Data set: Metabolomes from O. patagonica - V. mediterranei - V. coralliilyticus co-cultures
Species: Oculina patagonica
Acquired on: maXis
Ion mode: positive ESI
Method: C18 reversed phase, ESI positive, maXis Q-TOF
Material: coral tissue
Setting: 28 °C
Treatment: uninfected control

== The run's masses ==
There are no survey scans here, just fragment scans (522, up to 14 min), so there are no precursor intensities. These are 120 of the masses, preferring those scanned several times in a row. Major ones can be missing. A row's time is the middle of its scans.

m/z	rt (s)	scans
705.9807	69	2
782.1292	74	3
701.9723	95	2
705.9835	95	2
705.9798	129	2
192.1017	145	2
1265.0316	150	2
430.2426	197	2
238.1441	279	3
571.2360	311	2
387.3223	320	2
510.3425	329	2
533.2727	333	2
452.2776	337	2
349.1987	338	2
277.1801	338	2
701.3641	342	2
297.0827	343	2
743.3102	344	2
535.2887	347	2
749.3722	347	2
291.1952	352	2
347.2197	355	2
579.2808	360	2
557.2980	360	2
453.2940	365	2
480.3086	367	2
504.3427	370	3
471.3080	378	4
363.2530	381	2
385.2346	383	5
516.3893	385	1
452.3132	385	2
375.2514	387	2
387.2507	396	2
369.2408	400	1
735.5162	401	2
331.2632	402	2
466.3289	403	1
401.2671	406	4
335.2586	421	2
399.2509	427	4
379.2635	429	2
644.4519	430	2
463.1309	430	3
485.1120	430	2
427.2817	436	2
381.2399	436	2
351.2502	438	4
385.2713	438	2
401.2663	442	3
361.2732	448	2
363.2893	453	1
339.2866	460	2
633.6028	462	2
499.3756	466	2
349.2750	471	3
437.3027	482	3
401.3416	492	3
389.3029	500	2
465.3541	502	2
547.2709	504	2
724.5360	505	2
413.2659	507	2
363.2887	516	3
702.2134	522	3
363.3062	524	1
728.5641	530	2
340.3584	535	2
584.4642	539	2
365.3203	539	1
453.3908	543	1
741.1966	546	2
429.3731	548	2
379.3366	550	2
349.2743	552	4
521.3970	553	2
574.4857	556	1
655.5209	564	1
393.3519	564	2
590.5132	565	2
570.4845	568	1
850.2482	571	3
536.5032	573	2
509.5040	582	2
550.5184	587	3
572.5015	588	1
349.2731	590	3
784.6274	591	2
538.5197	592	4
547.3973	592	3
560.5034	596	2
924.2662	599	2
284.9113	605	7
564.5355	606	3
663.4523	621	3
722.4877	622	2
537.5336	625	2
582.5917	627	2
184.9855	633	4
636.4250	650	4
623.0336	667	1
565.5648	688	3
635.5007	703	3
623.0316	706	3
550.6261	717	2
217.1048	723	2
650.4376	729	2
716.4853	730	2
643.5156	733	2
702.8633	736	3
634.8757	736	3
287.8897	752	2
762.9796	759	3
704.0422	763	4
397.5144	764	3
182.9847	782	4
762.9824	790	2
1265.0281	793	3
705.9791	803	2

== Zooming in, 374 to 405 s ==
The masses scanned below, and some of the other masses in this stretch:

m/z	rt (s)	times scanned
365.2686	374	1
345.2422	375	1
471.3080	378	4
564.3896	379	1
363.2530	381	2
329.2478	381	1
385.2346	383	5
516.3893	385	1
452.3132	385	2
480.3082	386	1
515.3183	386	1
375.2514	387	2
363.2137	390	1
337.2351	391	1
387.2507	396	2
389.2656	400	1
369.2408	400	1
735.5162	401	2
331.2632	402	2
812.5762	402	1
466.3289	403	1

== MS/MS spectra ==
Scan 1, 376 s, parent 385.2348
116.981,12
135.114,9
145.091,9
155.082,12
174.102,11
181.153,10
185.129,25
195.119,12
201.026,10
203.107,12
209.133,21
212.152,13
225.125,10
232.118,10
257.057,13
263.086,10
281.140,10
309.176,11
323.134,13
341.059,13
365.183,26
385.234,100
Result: Composition C22H34NaO4+; not identified further. This ion alone may not settle the call.

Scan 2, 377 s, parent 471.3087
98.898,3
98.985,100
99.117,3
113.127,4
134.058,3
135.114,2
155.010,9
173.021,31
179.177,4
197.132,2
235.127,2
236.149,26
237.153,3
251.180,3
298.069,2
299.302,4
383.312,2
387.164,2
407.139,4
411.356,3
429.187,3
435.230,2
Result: A weak lead: LPG O-16:0, C22H47O8P, [M+H]+.

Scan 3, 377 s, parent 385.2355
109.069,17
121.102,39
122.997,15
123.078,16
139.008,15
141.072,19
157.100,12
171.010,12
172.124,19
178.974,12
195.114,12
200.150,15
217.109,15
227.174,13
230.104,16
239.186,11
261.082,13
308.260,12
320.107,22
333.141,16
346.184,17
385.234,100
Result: Composition C22H34NaO4+; not identified further. This ion alone may not settle the call. Much of the strong signal is not assigned to this ion.

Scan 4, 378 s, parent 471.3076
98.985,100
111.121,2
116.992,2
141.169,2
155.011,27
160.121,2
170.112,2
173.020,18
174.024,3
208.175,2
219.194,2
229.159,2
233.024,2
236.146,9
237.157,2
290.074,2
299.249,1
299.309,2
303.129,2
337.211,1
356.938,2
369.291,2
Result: A weak lead: LPG O-16:0, C22H47O8P, [M+H]+.

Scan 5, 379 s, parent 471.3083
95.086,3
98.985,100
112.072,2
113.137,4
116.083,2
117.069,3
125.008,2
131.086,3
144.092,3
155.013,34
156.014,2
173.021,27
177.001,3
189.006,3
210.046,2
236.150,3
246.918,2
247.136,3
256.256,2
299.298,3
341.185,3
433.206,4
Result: A weak lead: LPG O-16:0, C22H47O8P, [M+H]+.

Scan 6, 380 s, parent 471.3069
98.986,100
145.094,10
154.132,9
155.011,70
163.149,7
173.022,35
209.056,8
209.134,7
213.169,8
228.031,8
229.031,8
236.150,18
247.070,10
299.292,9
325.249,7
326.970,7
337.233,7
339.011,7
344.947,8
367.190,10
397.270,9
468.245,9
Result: Composition C22H48O8P+; not identified further. This scan alone may not settle the call. Much of the strong signal is not assigned to this ion.

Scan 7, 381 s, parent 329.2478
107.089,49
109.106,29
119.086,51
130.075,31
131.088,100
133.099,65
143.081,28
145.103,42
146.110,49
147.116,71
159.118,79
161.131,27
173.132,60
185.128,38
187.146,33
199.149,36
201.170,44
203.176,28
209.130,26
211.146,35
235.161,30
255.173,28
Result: By mass alone: 159.118 C12H15+, 119.086 C9H11+. No confident formula. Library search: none.

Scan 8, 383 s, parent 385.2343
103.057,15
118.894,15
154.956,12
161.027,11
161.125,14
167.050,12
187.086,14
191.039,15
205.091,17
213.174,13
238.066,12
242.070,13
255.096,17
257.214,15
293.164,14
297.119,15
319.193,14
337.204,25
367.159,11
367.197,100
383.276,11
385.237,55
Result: Composition C22H34NaO4+; not identified further. This ion alone may not settle the call. Much of the strong signal is not assigned to this ion.

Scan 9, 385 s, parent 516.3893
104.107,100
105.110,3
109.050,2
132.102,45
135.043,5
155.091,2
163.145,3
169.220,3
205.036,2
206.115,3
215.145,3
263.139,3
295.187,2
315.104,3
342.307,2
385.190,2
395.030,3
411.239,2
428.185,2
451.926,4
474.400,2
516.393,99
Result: Tentatively LDGCC 18:1, CCCCCCCCC=CCCCCCCCC(=O)OCC(O)COC(OCC[N+](C)(C)C)C(=O)[O-] or a related isomer (C28H53NO7, [M+H]+). This scan alone may not settle the call.
Ranked candidates for C28H53NO7 [M+H]+: 0.13 LDGCC 18:1, CCCCCCCCC=CCCCCCCCC(=O)OCC(O)COC(OCC[N+](C)(C)C)C(=O)[O-] | 0.87 none of these

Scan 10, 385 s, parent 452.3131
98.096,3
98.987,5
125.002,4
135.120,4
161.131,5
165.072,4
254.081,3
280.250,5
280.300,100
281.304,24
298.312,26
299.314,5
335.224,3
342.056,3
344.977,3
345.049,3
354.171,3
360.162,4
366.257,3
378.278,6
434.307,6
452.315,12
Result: A weak lead: LPE O-17:1, C22H46NO6P, [M+H]+.

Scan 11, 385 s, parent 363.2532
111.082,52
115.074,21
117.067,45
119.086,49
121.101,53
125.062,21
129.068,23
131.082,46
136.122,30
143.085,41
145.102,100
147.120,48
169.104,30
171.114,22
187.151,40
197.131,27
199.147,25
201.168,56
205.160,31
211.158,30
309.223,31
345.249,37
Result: Precursor loses 3 H2O to 309.223. Composition C22H35O4+; not identified further. Much of the strong signal is not assigned to this ion.

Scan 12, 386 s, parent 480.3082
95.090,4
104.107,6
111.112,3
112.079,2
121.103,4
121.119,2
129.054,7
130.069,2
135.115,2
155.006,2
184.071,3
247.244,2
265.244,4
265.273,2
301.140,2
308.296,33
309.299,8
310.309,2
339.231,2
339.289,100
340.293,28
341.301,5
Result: [M+H]+ of LPE 18:1, C23H46NO7P (rule-based lipid annotation). The chain is known only by its carbons and double bonds.

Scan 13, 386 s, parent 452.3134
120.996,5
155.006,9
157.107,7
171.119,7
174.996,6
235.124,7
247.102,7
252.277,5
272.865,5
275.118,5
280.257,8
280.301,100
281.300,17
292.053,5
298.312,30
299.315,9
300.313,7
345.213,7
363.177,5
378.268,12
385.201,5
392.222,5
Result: Best ion formula, uncertain: C22H47NO6P+.

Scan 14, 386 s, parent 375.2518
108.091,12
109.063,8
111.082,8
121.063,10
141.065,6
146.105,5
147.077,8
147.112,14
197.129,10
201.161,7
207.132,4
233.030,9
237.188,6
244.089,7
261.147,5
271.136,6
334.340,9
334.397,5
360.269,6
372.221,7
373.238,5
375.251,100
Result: Composition C21H36NaO4+; not identified further. This ion alone may not settle the call.

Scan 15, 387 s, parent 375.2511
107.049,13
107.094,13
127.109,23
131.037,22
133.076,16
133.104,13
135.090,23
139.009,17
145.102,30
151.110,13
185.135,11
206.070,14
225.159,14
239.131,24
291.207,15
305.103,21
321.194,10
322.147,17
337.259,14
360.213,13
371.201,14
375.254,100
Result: Composition C21H36NaO4+; not identified further. This ion alone may not settle the call. Much of the strong signal is not assigned to this ion.

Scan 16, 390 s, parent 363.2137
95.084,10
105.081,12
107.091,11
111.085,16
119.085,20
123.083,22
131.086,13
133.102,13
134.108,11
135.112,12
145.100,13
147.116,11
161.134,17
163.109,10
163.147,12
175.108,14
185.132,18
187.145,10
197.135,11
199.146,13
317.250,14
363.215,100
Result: Composition C21H31O5+; not identified further. This scan alone may not settle the call.

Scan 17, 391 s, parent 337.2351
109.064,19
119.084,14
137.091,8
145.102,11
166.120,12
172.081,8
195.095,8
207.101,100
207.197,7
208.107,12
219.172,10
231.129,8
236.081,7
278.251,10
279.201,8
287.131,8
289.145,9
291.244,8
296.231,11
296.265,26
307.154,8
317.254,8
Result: No confident formula. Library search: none.

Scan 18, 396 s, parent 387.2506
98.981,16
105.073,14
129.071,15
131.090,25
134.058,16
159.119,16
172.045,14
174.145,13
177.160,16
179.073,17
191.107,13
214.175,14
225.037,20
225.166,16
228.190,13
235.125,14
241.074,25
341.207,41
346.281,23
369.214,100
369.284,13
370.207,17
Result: Best ion formula, uncertain: C22H36NaO4+. This scan alone may not settle the call. Much of the strong signal is not assigned to this ion.

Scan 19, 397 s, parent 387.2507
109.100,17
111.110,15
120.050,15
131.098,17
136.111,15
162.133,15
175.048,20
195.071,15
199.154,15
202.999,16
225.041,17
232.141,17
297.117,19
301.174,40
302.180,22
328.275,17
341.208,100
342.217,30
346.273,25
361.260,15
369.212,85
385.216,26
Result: Precursor loses C2H6O to 341.208. Best ion formula, uncertain: C22H36NaO4+. This scan alone may not settle the call. Much of the strong signal is not assigned to this ion.

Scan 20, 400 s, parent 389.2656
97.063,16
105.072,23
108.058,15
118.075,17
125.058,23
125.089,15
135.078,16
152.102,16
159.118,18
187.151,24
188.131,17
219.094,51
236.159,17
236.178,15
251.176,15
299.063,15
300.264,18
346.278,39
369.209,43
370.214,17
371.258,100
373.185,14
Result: Best ion formula, uncertain: C24H37O4+. The call may need more than this one scan. Much of the strong signal is not assigned to this ion.

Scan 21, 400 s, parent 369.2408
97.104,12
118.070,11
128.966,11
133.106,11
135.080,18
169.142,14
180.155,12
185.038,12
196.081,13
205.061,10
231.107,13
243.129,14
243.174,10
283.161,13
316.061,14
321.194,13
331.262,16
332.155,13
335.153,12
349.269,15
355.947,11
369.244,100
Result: Composition C22H34NaO3+; not identified further. This ion alone may not settle the call. Much of the strong signal is not assigned to this ion.

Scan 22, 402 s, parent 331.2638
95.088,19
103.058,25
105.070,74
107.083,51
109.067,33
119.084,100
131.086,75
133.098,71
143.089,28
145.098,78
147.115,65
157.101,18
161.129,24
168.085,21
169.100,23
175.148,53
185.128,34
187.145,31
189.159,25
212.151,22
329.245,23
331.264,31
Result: Composition C22H35O2+; not identified further. Much of the strong signal is not assigned to this ion.

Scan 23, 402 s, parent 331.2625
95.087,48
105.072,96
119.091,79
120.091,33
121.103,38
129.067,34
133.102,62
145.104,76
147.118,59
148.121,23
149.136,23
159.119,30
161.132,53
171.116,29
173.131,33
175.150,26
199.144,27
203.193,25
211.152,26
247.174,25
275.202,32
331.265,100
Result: Precursor loses C4H8 to 275.202. Composition C22H35O2+; not identified further. Much of the strong signal is not assigned to this ion.

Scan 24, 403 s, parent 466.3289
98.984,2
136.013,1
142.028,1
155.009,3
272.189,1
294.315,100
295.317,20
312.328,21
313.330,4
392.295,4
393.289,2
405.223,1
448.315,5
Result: Composition C23H49NO6P+; not identified further.

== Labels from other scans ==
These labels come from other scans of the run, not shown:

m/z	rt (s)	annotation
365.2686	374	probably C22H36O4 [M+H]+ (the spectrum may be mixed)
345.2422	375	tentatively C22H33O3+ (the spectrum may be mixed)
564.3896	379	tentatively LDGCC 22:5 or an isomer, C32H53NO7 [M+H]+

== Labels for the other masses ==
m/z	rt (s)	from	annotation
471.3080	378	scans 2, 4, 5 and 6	tentatively LPG O-16:0, C22H47O8P [M+H]+
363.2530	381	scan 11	probably C22H35O4+ (the spectrum may be mixed)
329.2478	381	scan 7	no label
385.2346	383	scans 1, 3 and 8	probably C22H34NaO4+
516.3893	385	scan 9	tentatively LDGCC 18:1 or an isomer, C28H53NO7 [M+H]+
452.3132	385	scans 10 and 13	tentatively LPE O-17:1, C22H46NO6P [M+H]+
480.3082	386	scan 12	LPE 18:1, C23H46NO7P [M+H]+
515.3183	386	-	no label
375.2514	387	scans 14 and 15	probably C21H36NaO4+
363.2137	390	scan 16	probably C21H31O5+
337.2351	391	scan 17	no label
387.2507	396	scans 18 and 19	tentatively C22H36NaO4+ (the spectrum may be mixed)
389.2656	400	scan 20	tentatively C24H37O4+ (the spectrum may be mixed)
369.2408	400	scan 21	probably C22H34NaO3+ (the spectrum may be mixed)
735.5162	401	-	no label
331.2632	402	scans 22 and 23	probably C22H35O2+ (the spectrum may be mixed)
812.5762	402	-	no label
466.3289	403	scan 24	C23H49NO6P+